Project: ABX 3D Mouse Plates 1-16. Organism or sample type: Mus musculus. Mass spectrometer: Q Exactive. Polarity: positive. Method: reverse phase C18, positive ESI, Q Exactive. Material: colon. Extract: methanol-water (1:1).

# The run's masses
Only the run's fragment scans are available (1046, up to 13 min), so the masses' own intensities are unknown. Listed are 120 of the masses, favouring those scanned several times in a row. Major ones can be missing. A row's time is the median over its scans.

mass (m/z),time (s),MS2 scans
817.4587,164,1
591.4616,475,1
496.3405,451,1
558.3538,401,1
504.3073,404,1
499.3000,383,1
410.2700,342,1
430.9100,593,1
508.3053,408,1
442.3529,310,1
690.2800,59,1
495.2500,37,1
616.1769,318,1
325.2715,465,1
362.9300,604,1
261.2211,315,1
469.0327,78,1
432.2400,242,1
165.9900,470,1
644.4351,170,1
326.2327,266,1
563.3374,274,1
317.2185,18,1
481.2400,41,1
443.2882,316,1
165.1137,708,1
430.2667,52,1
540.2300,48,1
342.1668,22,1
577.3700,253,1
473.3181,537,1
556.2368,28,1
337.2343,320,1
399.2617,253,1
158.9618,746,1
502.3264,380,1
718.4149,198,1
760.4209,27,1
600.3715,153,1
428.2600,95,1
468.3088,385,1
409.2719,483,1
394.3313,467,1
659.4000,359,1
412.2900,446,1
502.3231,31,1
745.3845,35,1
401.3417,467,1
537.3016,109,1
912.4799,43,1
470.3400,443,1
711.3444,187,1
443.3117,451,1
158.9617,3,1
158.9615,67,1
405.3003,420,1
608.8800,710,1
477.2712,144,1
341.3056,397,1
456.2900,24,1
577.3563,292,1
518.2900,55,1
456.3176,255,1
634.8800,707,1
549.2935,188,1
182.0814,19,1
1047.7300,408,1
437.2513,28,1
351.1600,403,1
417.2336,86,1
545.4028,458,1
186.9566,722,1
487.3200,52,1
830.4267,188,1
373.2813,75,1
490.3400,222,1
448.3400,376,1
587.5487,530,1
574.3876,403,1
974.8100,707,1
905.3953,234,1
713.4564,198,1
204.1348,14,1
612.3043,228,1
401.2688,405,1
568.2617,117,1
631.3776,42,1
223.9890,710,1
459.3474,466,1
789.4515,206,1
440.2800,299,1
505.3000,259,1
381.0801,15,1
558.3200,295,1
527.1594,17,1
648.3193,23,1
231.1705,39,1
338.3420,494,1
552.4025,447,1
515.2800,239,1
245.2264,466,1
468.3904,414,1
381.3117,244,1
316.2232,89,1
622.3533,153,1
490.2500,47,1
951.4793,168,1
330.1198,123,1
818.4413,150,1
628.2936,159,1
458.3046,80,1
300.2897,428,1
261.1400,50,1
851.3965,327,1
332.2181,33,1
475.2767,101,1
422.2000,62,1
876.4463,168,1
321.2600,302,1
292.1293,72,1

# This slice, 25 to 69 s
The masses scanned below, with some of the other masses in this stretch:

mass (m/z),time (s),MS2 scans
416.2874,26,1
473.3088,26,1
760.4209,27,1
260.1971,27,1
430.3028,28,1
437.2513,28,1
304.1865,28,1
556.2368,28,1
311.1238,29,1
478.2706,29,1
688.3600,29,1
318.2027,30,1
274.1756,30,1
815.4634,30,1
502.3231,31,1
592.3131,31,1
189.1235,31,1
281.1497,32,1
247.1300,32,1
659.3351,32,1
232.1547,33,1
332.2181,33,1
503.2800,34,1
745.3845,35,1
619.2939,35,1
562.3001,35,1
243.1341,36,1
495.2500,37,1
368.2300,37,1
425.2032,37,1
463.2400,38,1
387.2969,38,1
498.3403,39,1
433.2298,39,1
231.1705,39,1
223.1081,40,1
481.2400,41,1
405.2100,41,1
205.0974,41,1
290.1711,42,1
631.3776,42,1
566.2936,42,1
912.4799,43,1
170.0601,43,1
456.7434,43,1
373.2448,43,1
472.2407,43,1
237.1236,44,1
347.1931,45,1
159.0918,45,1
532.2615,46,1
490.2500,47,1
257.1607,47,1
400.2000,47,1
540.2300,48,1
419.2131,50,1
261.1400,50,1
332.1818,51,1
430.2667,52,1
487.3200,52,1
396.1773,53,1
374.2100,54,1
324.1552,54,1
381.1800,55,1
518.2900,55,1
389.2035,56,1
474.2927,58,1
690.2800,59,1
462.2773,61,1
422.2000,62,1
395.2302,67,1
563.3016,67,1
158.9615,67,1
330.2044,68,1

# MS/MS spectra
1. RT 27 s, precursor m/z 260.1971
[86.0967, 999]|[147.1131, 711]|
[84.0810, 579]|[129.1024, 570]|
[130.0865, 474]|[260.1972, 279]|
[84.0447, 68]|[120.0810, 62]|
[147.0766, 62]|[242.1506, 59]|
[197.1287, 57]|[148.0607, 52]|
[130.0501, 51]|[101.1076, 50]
Ion formula C12H26N3O3+; adduct and structure open. Estimated probability 1.00.
Annotated peaks:
  260.1972 C12H26N3O3+ (precursor)
  197.1287 C10H17N2O2+
  147.1131 C6H15N2O2+
  147.0766 C5H11N2O3+
  130.0865 C6H12NO2+
  130.0501 C5H8NO3+
  129.1024 C6H13N2O+
  120.0810 C8H10N+
  101.1076 C5H13N2+
  86.0967 C5H12N+
  84.0810 C5H10N+
  84.0447 C4H6NO+

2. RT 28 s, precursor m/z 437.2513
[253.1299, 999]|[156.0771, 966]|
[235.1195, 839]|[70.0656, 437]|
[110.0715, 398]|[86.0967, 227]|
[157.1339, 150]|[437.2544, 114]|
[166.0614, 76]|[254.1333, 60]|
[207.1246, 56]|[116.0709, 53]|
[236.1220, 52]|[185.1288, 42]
C20H33N6O5+; most likely C20H32N6O5 as [M+H]+. No structure assigned. Estimated probability 0.99.
Annotated peaks:
  437.2544 C20H33N6O5+ (precursor)
  253.1299 C11H17N4O3+
  235.1195 C11H15N4O2+
  207.1246 C10H15N4O+
  185.1288 C9H17N2O2+
  166.0614 C7H8N3O2+
  157.1339 C8H17N2O+
  156.0771 C6H10N3O2+
  116.0709 C5H10NO2+
  110.0715 C5H8N3+
  86.0967 C5H12N+
  70.0656 C4H8N+
Possible structures for C20H32N6O5 [M+H]+ (probability):
  CCC(C)C(NC(=O)C(C)N)C(=O)N1CCCC1C(=O)NC(Cc1cnc[nH]1)C(=O)O (in silico) (8%)
  CC(C)CC(NC(=O)C(C)N)C(=O)N1CCCC1C(=O)NC(Cc1cnc[nH]1)C(=O)O (in silico) (7%)
  other (85%)

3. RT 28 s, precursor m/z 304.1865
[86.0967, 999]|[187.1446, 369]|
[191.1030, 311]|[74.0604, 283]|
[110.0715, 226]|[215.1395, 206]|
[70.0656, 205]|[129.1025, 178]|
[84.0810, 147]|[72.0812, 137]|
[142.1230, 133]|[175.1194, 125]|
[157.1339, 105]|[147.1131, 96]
C13H26N3O5+; most likely C13H25N3O5 as [M+H]+. No structure assigned. Estimated probability 0.99.
Annotated peaks:
  215.1395 C10H19N2O3+ (loss of C3H7NO2)
  191.1030 C7H15N2O4+
  187.1446 C9H19N2O2+
  157.1339 C8H17N2O+
  147.1131 C6H15N2O2+
  142.1230 C8H16NO+
  129.1025 C6H13N2O+
  110.0715 C5H8N3+
  86.0967 C5H12N+
  84.0810 C5H10N+
  74.0604 C3H8NO+
  72.0812 C4H10N+
  70.0656 C4H8N+
Possible structures for C13H25N3O5 [M+H]+ (probability):
  Ile-Thr-Ala, CCC(C)C(N)C(=O)NC(C(=O)NC(C)C(=O)O)C(C)O (45%)
  Leu-Thr-Ala, CC(C)CC(N)C(=O)NC(C(=O)NC(C)C(=O)O)C(C)O (6%)
  other (49%)

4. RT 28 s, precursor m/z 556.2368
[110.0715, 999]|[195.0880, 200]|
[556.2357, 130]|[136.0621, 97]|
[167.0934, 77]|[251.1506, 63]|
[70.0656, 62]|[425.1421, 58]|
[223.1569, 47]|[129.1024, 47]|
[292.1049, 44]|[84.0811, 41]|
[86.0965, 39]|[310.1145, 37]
C22H34N7O10+; most likely C22H33N7O10 as [M+H]+. No structure assigned. Estimated probability 1.00.
Annotated peaks:
  556.2357 C22H34N7O10+ (precursor)
  425.1421 C16H21N6O8+
  292.1049 C12H14N5O4+
  195.0880 C8H11N4O2+
  167.0934 C7H11N4O+
  136.0621 C5H6N5+
  129.1024 C6H13N2O+
  110.0715 C5H8N3+
  84.0811 C5H10N+
  70.0656 C4H8N+
Possible structures for C22H33N7O10 [M+H]+ (probability):
  CCC(C)C(NC(=O)C(CC(=O)O)NC(=O)C(CC(=O)O)NC(=O)CNC(=O)C(N)Cc1cnc[nH]1)C(=O)O (in silico) (8%)
  CC(C)CC(NC(=O)C(CC(=O)O)NC(=O)C(CC(=O)O)NC(=O)CNC(=O)C(N)Cc1cnc[nH]1)C(=O)O (in silico) (7%)
  other (85%)

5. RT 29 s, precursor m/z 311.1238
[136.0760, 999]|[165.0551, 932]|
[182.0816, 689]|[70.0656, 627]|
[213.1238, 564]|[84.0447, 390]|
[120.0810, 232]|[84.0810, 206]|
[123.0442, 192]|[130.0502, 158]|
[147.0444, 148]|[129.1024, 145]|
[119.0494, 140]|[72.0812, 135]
Formula C14H18N2O6, ion [M+H]+. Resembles Glutamyltyrosine (NC(CCC(O)=NC(Cc1ccc(O)cc1)C(=O)O)C(=O)O) but not peak for peak; possibly an isomer. Could also be alpha-Glutamyl-Tyrosine (NC(CCC(=O)O)C(=O)NC(Cc1ccc(O)cc1)C(=O)O).
Annotated peaks:
  182.0816 C9H12NO3+
  165.0551 C9H9O3+
  147.0444 C9H7O2+
  136.0760 C8H10NO+
  130.0502 C5H8NO3+
  123.0442 C7H7O2+
  119.0494 C8H7O+
  84.0447 C4H6NO+

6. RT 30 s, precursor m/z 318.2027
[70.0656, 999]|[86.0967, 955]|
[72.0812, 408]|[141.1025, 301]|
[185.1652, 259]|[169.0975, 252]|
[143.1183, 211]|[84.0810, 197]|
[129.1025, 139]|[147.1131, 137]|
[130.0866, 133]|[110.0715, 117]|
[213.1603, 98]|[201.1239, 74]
C14H28N3O5+; most likely C14H27N3O5 as [M+H]+. No structure assigned. Estimated probability 0.98.
Annotated peaks:
  213.1603 C11H21N2O2+
  201.1239 C9H17N2O3+
  185.1652 C10H21N2O+
  169.0975 C8H13N2O2+
  147.1131 C6H15N2O2+
  143.1183 C7H15N2O+
  141.1025 C7H13N2O+
  130.0866 C6H12NO2+
  129.1025 C6H13N2O+
  110.0715 C5H8N3+
  86.0967 C5H12N+
  84.0810 C5H10N+
  72.0812 C4H10N+
  70.0656 C4H8N+

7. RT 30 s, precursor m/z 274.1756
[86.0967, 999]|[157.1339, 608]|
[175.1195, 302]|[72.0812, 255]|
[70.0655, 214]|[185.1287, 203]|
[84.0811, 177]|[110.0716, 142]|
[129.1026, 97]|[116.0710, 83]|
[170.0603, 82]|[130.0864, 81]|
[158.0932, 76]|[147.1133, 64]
C12H24N3O4+; most likely C12H23N3O4 as [M+H]+. No structure assigned. Estimated probability 0.99.
Annotated peaks:
  185.1287 C9H17N2O2+ (loss of C3H7NO2)
  158.0932 C6H12N3O2+
  157.1339 C8H17N2O+
  147.1133 C6H15N2O2+
  130.0864 C6H12NO2+
  129.1026 C6H13N2O+
  116.0710 C5H10NO2+
  110.0716 C5H8N3+
  86.0967 C5H12N+
  84.0811 C5H10N+
  72.0812 C4H10N+
  70.0655 C4H8N+
Possible structures for C12H23N3O4 [M+H]+ (probability):
  Ile-Ala-Ala, CCC(C)C(N)C(=O)NC(C)C(=O)NC(C)C(=O)O (15%)
  Leu-Ala-Ala, CC(C)CC(N)C(=O)NC(C)C(=O)NC(C)C(=O)O (11%)
  other (74%)

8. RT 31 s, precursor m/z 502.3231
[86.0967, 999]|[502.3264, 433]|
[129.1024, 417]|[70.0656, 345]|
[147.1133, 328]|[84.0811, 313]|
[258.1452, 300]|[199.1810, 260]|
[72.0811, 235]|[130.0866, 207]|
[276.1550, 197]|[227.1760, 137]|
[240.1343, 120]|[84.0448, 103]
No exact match. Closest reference: isoleucylisoleucyllysine, CCC(C)C(N)C(=O)NC(C(=O)NC(CCCCN)C(=O)O)C(C)CC ([M+H]+ 373.2809), shifted by +129.0426 (+C5H7NO3). So [M+H]+ of C23H43N5O7. The formula is firmer than the structure.
Annotated peaks:
  502.3264 C23H44N5O7+ (precursor)
  276.1550 C11H22N3O5+
  258.1452 C11H20N3O4+
  227.1760 C12H23N2O2+
  199.1810 C11H23N2O+
  147.1133 C6H15N2O2+
  130.0866 C6H12NO2+
  129.1024 C6H13N2O+
  86.0967 C5H12N+
  84.0811 C5H10N+
  84.0448 C4H6NO+
  72.0811 C4H10N+
  70.0656 C4H8N+

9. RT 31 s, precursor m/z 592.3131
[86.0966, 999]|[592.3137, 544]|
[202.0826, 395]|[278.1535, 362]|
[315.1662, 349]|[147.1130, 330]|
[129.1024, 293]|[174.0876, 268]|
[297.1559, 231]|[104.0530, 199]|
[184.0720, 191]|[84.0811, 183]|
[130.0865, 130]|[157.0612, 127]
C24H46N7O8S+; most likely C24H45N7O8S as [M+H]+. No structure assigned. Estimated probability 0.99.
Annotated peaks:
  592.3137 C24H46N7O8S+ (precursor)
  315.1662 C13H23N4O5+
  202.0826 C7H12N3O4+
  184.0720 C7H10N3O3+
  174.0876 C6H12N3O3+
  157.0612 C6H9N2O3+
  147.1130 C6H15N2O2+
  130.0865 C6H12NO2+
  129.1024 C6H13N2O+
  104.0530 C4H10NS+
  86.0966 C5H12N+
  84.0811 C5H10N+
Possible structures for C24H45N7O8S [M+H]+ (probability):
  CCC(C)C(NC(=O)C(CO)NC(=O)C(N)CC(N)=O)C(=O)NC(CCSC)C(=O)NC(CCCCN)C(=O)O (44%)
  other (56%)

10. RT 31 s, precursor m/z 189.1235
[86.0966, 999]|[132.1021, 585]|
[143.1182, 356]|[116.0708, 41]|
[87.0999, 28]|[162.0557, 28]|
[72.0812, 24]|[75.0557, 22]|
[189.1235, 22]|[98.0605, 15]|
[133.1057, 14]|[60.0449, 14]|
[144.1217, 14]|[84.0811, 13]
C8H17N2O3+; most likely C8H16N2O3 as [M+H]+. No structure assigned. Estimated probability 0.97.
Annotated peaks:
  189.1235 C8H17N2O3+ (precursor)
  143.1182 C7H15N2O+ (loss of CH2O2)
  132.1021 C6H14NO2+ (loss of C2H3NO)
  116.0708 C5H10NO2+ (loss of C3H7NO)
  86.0966 C5H12N+
Possible structures for C8H16N2O3 [M+H]+ (probability):
  Gly-Ile, CCC(C)C(NC(=O)CN)C(=O)O (15%)
  Gly-Leu, CC(C)CC(NC(=O)CN)C(=O)O (12%)
  other (73%)

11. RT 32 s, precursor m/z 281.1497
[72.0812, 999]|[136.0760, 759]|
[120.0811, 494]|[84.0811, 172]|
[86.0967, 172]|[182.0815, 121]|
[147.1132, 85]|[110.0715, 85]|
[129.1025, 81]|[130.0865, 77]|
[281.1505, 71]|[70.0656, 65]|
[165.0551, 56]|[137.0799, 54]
C14H21N2O4+; most likely C14H20N2O4 as [M+H]+. No structure assigned. Estimated probability 0.99. Likely class: Carboxylic acids and derivatives.
Annotated peaks:
  281.1505 C14H21N2O4+ (precursor)
  182.0815 C9H12NO3+ (loss of C5H9NO)
  165.0551 C9H9O3+
  147.1132 C6H15N2O2+
  136.0760 C8H10NO+
  130.0865 C6H12NO2+
  129.1025 C6H13N2O+
  120.0811 C8H10N+
  86.0967 C5H12N+
  84.0811 C5H10N+
  72.0812 C4H10N+
  70.0656 C4H8N+
Possible structures for C14H20N2O4 [M+H]+ (probability):
  Val-Tyr, CC(C)C(N)C(=O)NC(Cc1ccc(O)cc1)C(=O)O (17%)
  Tyrosyl-Valine, CC(C)C(NC(=O)C(N)Cc1ccc(O)cc1)C(=O)O (4%)
  other (79%)

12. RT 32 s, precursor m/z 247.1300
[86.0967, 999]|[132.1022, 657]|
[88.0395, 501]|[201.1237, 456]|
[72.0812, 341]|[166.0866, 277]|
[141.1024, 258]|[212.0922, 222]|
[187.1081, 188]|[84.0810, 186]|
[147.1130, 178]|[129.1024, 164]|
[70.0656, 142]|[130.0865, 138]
aspartylleucine, C10H18N2O5, [M+H]+, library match (level 2). SMILES CC(C)CC(NC(=O)C(N)CC(=O)O)C(=O)O Regioisomers cannot be ruled out by MS2.
Annotated peaks:
  212.0922 C10H14NO4+ (loss of H2O + NH3)
  201.1237 C9H17N2O3+ (loss of CH2O2)
  187.1081 C8H15N2O3+ (loss of C2H4O2)
  166.0866 C9H12NO2+
  141.1024 C7H13N2O+
  132.1022 C6H14NO2+
  129.1024 C6H13N2O+
  88.0395 C3H6NO2+
  86.0967 C5H12N+
  84.0810 C5H10N+
  72.0812 C4H10N+
  70.0656 C4H8N+

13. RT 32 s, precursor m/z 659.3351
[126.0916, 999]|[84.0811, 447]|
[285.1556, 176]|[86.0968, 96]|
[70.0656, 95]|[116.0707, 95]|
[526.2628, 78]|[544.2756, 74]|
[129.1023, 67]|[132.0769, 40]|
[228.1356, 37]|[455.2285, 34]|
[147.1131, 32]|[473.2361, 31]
C27H47N8O11+; most likely C27H46N8O11 as [M+H]+. No structure assigned. Estimated probability 0.94.
Annotated peaks:
  526.2628 C22H36N7O8+
  132.0769 C4H10N3O2+
  129.1023 C6H13N2O+
  126.0916 C7H12NO+
  116.0707 C5H10NO2+
  86.0968 C5H12N+
  84.0811 C5H10N+
  70.0656 C4H8N+

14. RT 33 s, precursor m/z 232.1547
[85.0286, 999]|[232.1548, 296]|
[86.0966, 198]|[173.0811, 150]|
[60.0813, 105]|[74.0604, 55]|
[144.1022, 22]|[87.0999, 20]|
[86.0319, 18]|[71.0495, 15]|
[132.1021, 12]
C11H22NO4, seen as [M]+: CAR 4:0.
Annotated peaks:
  232.1548 C11H22NO4+ (precursor)
  173.0811 C8H13O4+ (loss of C3H9N)
  144.1022 C7H14NO2+ (loss of C4H8O2)
  85.0286 C4H5O2+
  71.0495 C4H7O+
  60.0813 C3H10N+

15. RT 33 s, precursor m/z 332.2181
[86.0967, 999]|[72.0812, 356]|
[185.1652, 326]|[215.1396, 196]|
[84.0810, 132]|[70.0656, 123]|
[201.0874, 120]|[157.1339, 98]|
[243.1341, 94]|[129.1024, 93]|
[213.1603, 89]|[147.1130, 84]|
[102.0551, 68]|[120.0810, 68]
C15H30N3O5+; most likely C15H29N3O5 as [M+H]+. No structure assigned. Estimated probability 0.97.
Annotated peaks:
  243.1341 C11H19N2O4+ (loss of C4H11NO)
  215.1396 C10H19N2O3+
  213.1603 C11H21N2O2+
  201.0874 C8H13N2O4+
  185.1652 C10H21N2O+
  157.1339 C8H17N2O+
  147.1130 C6H15N2O2+
  129.1024 C6H13N2O+
  120.0810 C8H10N+
  102.0551 C4H8NO2+
  86.0967 C5H12N+
  84.0810 C5H10N+
  72.0812 C4H10N+
  70.0656 C4H8N+

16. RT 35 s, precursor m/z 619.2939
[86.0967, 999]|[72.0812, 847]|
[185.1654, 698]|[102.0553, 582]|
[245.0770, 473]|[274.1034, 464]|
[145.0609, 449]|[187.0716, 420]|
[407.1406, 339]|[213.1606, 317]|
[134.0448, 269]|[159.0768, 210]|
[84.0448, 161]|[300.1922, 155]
C25H43N6O12+; most likely C25H42N6O12 as [M+H]+. No structure assigned. Estimated probability 0.98.
Annotated peaks:
  407.1406 C14H23N4O10+
  300.1922 C14H26N3O4+
  274.1034 C10H16N3O6+
  245.0770 C9H13N2O6+
  213.1606 C11H21N2O2+
  187.0716 C7H11N2O4+
  185.1654 C10H21N2O+
  159.0768 C6H11N2O3+
  145.0609 C5H9N2O3+
  134.0448 C4H8NO4+
  102.0553 C4H8NO2+
  86.0967 C5H12N+
  84.0448 C4H6NO+
  72.0812 C4H10N+

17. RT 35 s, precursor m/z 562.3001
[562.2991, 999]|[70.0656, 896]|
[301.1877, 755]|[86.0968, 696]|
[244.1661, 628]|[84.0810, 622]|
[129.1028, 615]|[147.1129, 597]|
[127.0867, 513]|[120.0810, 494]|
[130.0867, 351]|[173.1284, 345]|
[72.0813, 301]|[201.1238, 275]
C26H40N7O7+; most likely C26H39N7O7 as [M+H]+. No structure assigned. Estimated probability 0.95.
Annotated peaks:
  562.2991 C26H40N7O7+ (precursor)
  301.1877 C13H25N4O4+
  244.1661 C11H22N3O3+
  201.1238 C9H17N2O3+
  173.1284 C8H17N2O2+
  147.1129 C6H15N2O2+
  130.0867 C6H12NO2+
  129.1028 C6H13N2O+
  127.0867 C6H11N2O+
  120.0810 C8H10N+
  86.0968 C5H12N+
  84.0810 C5H10N+
  72.0813 C4H10N+
  70.0656 C4H8N+
Possible structures for C26H39N7O7 [M+H]+ (probability):
  NCCCCC(NC(=O)C1CCCN1C(=O)CNC(=O)C(Cc1ccccc1)NC(=O)C(N)CC(N)=O)C(=O)O (in silico) (23%)
  other (77%)

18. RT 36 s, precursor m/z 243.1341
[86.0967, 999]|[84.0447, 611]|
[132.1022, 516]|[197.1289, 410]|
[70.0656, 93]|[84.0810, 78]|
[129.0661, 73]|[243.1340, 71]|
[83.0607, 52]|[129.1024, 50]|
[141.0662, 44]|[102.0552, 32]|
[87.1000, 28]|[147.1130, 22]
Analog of Pyroglutamylvaline (CC(C)C(NC(=O)C1CCC(=O)N1)C(=O)O); mass difference +14.0157, +CH2. Ion C11H19N2O4+, neutral C11H18N2O4. Probably one more CH2 (methylated form or homolog); the site is not known. The link is tentative.
Annotated peaks:
  243.1340 C11H19N2O4+ (precursor)
  197.1289 C10H17N2O2+ (loss of CH2O2)
  132.1022 C6H14NO2+
  129.0661 C5H9N2O2+
  86.0967 C5H12N+
  84.0810 C5H10N+
  84.0447 C4H6NO+
  70.0656 C4H8N+

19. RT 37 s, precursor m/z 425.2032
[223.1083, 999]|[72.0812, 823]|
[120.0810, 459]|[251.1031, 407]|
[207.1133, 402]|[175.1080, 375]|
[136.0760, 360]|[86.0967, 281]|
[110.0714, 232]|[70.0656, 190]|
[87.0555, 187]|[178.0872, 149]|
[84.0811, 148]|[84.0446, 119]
C19H29N4O7+; most likely C19H28N4O7 as [M+H]+. No structure assigned. Estimated probability 0.97.
Annotated peaks:
  251.1031 C12H15N2O4+
  223.1083 C11H15N2O3+
  207.1133 C11H15N2O2+
  178.0872 C10H12NO2+
  175.1080 C7H15N2O3+
  136.0760 C8H10NO+
  120.0810 C8H10N+
  110.0714 C5H8N3+
  87.0555 C3H7N2O+
  86.0967 C5H12N+
  84.0811 C5H10N+
  84.0446 C4H6NO+
  72.0812 C4H10N+
  70.0656 C4H8N+
Possible structures for C19H28N4O7 [M+H]+ (probability):
  CC(C)C(NC(=O)C(Cc1ccc(O)cc1)NC(=O)C(N)CO)C(=O)NCC(=O)O (in silico) (20%)
  other (80%)

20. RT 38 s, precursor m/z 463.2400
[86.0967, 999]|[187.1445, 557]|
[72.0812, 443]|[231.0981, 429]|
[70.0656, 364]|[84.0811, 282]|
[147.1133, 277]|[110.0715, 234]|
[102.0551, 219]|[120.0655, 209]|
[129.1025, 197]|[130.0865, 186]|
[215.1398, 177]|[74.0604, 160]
C19H35N4O9+; most likely C19H34N4O9 as [M+H]+. No structure assigned. Estimated probability 0.97.
Annotated peaks:
  231.0981 C9H15N2O5+
  215.1398 C10H19N2O3+
  187.1445 C9H19N2O2+
  147.1133 C6H15N2O2+
  130.0865 C6H12NO2+
  129.1025 C6H13N2O+
  120.0655 C4H10NO3+
  110.0715 C5H8N3+
  102.0551 C4H8NO2+
  86.0967 C5H12N+
  84.0811 C5H10N+
  74.0604 C3H8NO+
  72.0812 C4H10N+
  70.0656 C4H8N+
Possible structures for C19H34N4O9 [M+H]+ (probability):
  CC(C)CC(NC(=O)C(N)C(C)O)C(=O)NC(CCC(=O)O)C(=O)NC(C(=O)O)C(C)O (in silico) (8%)
  CCC(C)C(NC(=O)C(N)C(C)O)C(=O)NC(CCC(=O)O)C(=O)NC(C(=O)O)C(C)O (in silico) (6%)
  other (86%)

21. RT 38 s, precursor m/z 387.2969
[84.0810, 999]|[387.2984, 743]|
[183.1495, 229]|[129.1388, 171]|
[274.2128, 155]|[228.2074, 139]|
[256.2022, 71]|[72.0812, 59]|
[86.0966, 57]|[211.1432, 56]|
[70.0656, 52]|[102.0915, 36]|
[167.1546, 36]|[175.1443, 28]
C19H39N4O4+; most likely C19H38N4O4 as [M+H]+. No structure assigned. Estimated probability 0.98.
Annotated peaks:
  387.2984 C19H39N4O4+ (precursor)
  274.2128 C13H28N3O3+
  256.2022 C13H26N3O2+
  228.2074 C12H26N3O+
  183.1495 C10H19N2O+
  129.1388 C7H17N2+
  86.0966 C5H12N+
  84.0810 C5H10N+
  72.0812 C4H10N+
  70.0656 C4H8N+

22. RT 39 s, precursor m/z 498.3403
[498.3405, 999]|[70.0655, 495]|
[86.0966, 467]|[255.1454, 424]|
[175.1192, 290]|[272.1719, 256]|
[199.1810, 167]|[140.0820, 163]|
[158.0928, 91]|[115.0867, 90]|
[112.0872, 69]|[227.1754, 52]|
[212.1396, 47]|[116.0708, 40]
C23H44N7O5+; most likely C23H43N7O5 as [M+H]+. No structure assigned. Estimated probability 1.00.
Annotated peaks:
  498.3405 C23H44N7O5+ (precursor)
  272.1719 C11H22N5O3+
  255.1454 C11H19N4O3+
  227.1754 C12H23N2O2+
  212.1396 C10H18N3O2+
  199.1810 C11H23N2O+
  175.1192 C6H15N4O2+
  158.0928 C6H12N3O2+
  140.0820 C6H10N3O+
  116.0708 C5H10NO2+
  115.0867 C5H11N2O+
  112.0872 C5H10N3+
  86.0966 C5H12N+
  70.0655 C4H8N+
Possible structures for C23H43N7O5 [M+H]+ (probability):
  CCC(C)C(N)C(=O)NC(C(=O)N1CCCC1C(=O)NC(CCCNC(=N)N)C(=O)O)C(C)CC (in silico) (6%)
  CCC(C)C(NC(=O)C(N)CC(C)C)C(=O)N1CCCC1C(=O)NC(CCCNC(=N)N)C(=O)O (in silico) (4%)
  CCC(C)C(N)C(=O)NC(CC(C)C)C(=O)N1CCCC1C(=O)NC(CCCNC(=N)N)C(=O)O (in silico) (4%)
  other (86%)

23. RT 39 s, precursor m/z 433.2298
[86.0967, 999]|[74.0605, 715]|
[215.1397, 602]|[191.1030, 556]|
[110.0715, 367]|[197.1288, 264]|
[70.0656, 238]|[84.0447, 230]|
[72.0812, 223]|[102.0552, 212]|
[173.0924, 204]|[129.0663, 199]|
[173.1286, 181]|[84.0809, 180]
C18H33N4O8+; most likely C18H32N4O8 as [M+H]+. No structure assigned. Estimated probability 0.98.
Annotated peaks:
  215.1397 C10H19N2O3+
  197.1288 C10H17N2O2+
  191.1030 C7H15N2O4+
  173.1286 C8H17N2O2+
  173.0924 C7H13N2O3+
  129.0663 C5H9N2O2+
  110.0715 C5H8N3+
  102.0552 C4H8NO2+
  86.0967 C5H12N+
  84.0809 C5H10N+
  84.0447 C4H6NO+
  74.0605 C3H8NO+
  72.0812 C4H10N+
  70.0656 C4H8N+

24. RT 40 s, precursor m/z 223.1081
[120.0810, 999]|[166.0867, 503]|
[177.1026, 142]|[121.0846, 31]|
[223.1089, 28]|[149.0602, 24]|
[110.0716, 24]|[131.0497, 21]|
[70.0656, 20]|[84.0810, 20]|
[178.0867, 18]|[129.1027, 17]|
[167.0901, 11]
[M+H]+, C11H14N2O3, C(c1ccccc1)C(NC(=O)CN)C(=O)O, Glycyl-L-phenylalanine [level 2].
Annotated peaks:
  223.1089 C11H15N2O3+ (precursor)
  177.1026 C10H13N2O+ (loss of CH2O2)
  166.0867 C9H12NO2+ (piece *NC(Cc1ccccc1)C(=O)O)
  149.0602 C9H9O2+ (piece *C(Cc1ccccc1)C(=O)O)
  131.0497 C9H7O+ (loss of C2H8N2O2)
  120.0810 C8H10N+ phenylalanine immonium

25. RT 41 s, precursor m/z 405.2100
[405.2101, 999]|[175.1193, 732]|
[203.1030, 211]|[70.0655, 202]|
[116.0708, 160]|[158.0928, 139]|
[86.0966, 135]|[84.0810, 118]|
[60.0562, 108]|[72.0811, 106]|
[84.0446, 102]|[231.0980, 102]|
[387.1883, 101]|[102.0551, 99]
C15H29N6O7+; most likely C15H28N6O7 as [M+H]+. No structure assigned. Estimated probability 0.91.
Annotated peaks:
  405.2101 C15H29N6O7+ (precursor)
  231.0980 C9H15N2O5+
  203.1030 C8H15N2O4+
  175.1193 C6H15N4O2+
  158.0928 C6H12N3O2+
  116.0708 C5H10NO2+
  102.0551 C4H8NO2+
  86.0966 C5H12N+
  84.0810 C5H10N+
  84.0446 C4H6NO+
  72.0811 C4H10N+
  70.0655 C4H8N+
Possible structures for C15H28N6O7 [M+H]+ (probability):
  Thr-Glu-Arg, CC(O)C(N)C(=O)NC(CCC(=O)O)C(=O)NC(CCCN=C(N)N)C(=O)O (50%)
  other (50%)

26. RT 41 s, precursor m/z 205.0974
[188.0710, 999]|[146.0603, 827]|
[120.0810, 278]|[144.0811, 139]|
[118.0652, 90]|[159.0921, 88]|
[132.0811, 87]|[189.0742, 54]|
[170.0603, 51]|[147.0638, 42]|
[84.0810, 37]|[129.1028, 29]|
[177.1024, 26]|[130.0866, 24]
Putatively Tryptophan (C11H12N2O2, [M+H]+): NC(Cc1c[nH]c2ccccc12)C(=O)O The isomer O=C(O)CNCc1c[nH]c2ccccc12 fits about as well.
Annotated peaks:
  188.0710 C11H10NO2+ (loss of NH3)
  170.0603 C11H8NO+ (loss of H2O + NH3)
  159.0921 C10H11N2+ (loss of CH2O2)
  146.0603 C9H8NO+ (loss of C2H5NO)
  144.0811 C10H10N+ (loss of CH3NO2)
  132.0811 C9H10N+ (loss of C2H3NO2)
  118.0652 C8H8N+ (loss of C3H5NO2)

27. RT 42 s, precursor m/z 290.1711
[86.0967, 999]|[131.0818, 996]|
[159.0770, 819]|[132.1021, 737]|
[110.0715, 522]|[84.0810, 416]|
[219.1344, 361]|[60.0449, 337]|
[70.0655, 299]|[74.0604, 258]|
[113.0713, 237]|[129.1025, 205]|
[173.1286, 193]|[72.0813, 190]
C12H24N3O5+; most likely C12H23N3O5 as [M+H]+. No structure assigned. Estimated probability 0.95.
Annotated peaks:
  219.1344 C9H19N2O4+ (loss of C3H5NO)
  173.1286 C8H17N2O2+
  159.0770 C6H11N2O3+
  132.1021 C6H14NO2+
  131.0818 C5H11N2O2+
  129.1025 C6H13N2O+
  113.0713 C5H9N2O+
  110.0715 C5H8N3+
  86.0967 C5H12N+
  84.0810 C5H10N+
  74.0604 C3H8NO+
  72.0813 C4H10N+
  70.0655 C4H8N+
  60.0449 C2H6NO+
Possible structures for C12H23N3O5 [M+H]+ (probability):
  Thr-Gly-Leu, CC(C)CC(NC(=O)CNC(=O)C(N)C(C)O)C(=O)O (29%)
  Thr-Gly-Ile, CCC(C)C(NC(=O)CNC(=O)C(N)C(C)O)C(=O)O (13%)
  other (58%)

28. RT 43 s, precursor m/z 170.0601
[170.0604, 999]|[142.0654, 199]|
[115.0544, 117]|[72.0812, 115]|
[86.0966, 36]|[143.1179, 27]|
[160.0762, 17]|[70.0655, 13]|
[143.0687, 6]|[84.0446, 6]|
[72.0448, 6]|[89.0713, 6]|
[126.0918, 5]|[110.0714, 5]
Ion formula C11H8NO+; adduct and structure open. Estimated probability 1.00.
Annotated peaks:
  170.0604 C11H8NO+ (precursor)
  142.0654 C10H8N+ (loss of CO)
  115.0544 C9H7+ (loss of C2HNO)

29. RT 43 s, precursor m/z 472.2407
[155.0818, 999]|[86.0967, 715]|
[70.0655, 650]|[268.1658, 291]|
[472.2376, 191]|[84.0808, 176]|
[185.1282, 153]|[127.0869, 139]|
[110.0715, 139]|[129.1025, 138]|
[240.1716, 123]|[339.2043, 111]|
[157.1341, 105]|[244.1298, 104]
C20H34N5O8+; most likely C20H33N5O8 as [M+H]+. No structure assigned. Estimated probability 1.00.
Annotated peaks:
  472.2376 C20H34N5O8+ (precursor)
  339.2043 C16H27N4O4+
  268.1658 C13H22N3O3+
  244.1298 C10H18N3O4+
  240.1716 C12H22N3O2+
  185.1282 C9H17N2O2+
  157.1341 C8H17N2O+
  155.0818 C7H11N2O2+
  129.1025 C6H13N2O+
  127.0869 C6H11N2O+
  110.0715 C5H8N3+
  86.0967 C5H12N+
  84.0808 C5H10N+
  70.0655 C4H8N+

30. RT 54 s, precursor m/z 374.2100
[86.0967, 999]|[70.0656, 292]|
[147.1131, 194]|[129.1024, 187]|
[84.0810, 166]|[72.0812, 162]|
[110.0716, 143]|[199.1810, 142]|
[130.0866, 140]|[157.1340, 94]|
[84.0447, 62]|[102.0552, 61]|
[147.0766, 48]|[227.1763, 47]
By mass alone: 157.1340 C8H17N2O+, 147.1131 C6H15N2O2+, 130.0866 C6H12NO2+, 129.1024 C6H13N2O+, 110.0716 C5H8N3+, 102.0552 C4H8NO2+, 86.0967 C5H12N+, 84.0810 C5H10N+, 84.0447 C4H6NO+, 72.0812 C4H10N+, 70.0656 C4H8N+. No confident formula. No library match.

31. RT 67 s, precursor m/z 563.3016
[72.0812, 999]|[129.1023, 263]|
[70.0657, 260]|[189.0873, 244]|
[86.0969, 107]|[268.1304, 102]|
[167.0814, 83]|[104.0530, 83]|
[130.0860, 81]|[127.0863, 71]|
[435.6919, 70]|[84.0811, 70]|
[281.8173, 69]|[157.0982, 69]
By mass alone: 129.1023 C6H13N2O+, 86.0969 C5H12N+, 84.0811 C5H10N+, 72.0812 C4H10N+, 70.0657 C4H8N+. No confident formula. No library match.

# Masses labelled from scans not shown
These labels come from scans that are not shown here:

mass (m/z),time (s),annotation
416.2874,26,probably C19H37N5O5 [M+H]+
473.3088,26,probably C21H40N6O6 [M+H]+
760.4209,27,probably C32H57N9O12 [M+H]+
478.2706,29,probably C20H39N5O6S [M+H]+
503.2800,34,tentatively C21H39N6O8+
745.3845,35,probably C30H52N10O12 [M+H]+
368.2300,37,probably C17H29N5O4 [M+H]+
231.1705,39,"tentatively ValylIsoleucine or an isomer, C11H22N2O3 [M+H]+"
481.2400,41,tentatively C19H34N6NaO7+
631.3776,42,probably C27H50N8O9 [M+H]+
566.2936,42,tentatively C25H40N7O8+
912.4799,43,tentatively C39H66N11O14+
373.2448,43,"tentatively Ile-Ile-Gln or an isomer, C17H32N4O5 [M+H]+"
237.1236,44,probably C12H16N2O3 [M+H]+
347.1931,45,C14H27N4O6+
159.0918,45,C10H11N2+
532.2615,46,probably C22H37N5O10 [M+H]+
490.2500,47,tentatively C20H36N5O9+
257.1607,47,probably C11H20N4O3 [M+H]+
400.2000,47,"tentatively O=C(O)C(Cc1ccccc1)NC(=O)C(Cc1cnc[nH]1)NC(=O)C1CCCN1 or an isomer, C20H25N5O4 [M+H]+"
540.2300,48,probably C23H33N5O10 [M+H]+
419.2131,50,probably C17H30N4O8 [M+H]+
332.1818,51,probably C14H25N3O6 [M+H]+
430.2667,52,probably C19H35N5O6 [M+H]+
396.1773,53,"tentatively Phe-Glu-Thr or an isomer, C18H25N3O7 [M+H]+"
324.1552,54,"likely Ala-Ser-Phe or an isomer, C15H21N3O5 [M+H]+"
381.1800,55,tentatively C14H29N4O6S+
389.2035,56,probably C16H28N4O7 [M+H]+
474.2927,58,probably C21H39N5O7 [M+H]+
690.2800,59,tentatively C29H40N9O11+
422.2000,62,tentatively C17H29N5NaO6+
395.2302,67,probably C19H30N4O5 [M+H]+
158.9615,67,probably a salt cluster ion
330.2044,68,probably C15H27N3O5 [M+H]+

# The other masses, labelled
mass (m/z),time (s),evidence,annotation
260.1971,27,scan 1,C12H26N3O3+
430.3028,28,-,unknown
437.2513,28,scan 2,probably C20H32N6O5 [M+H]+
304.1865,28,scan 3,probably C13H25N3O5 [M+H]+
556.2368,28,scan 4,probably C22H33N7O10 [M+H]+
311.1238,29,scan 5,"tentatively Glutamyltyrosine or an isomer, C14H18N2O6 [M+H]+"
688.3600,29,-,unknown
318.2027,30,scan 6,probably C14H27N3O5 [M+H]+
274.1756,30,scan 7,probably C12H23N3O4 [M+H]+
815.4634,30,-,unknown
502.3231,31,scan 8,probably C23H43N5O7 [M+H]+
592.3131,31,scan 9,probably C24H45N7O8S [M+H]+
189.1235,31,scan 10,probably C8H16N2O3 [M+H]+
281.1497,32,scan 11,probably C14H20N2O4 [M+H]+
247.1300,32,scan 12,"putatively aspartylleucine or an isomer, C10H18N2O5 [M+H]+"
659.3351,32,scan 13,probably C27H46N8O11 [M+H]+
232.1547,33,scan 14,"putatively CAR 4:0, C11H22NO4 [M]+"
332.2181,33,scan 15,probably C15H29N3O5 [M+H]+
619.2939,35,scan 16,probably C25H42N6O12 [M+H]+
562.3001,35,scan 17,probably C26H39N7O7 [M+H]+
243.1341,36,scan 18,C11H19N2O4+
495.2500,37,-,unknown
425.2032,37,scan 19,probably C19H28N4O7 [M+H]+
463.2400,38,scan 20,probably C19H34N4O9 [M+H]+
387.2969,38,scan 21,probably C19H38N4O4 [M+H]+
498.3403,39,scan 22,probably C23H43N7O5 [M+H]+
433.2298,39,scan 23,probably C18H32N4O8 [M+H]+
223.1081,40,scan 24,"putatively Glycyl-L-phenylalanine, C11H14N2O3 [M+H]+"
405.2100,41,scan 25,probably C15H28N6O7 [M+H]+
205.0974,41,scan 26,"putatively Tryptophan or an isomer, C11H12N2O2 [M+H]+"
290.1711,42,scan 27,probably C12H23N3O5 [M+H]+
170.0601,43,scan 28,C11H8NO+
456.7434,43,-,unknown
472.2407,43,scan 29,probably C20H33N5O8 [M+H]+
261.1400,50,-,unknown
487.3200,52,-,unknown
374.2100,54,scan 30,unknown
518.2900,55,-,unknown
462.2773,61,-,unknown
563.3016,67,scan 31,unknown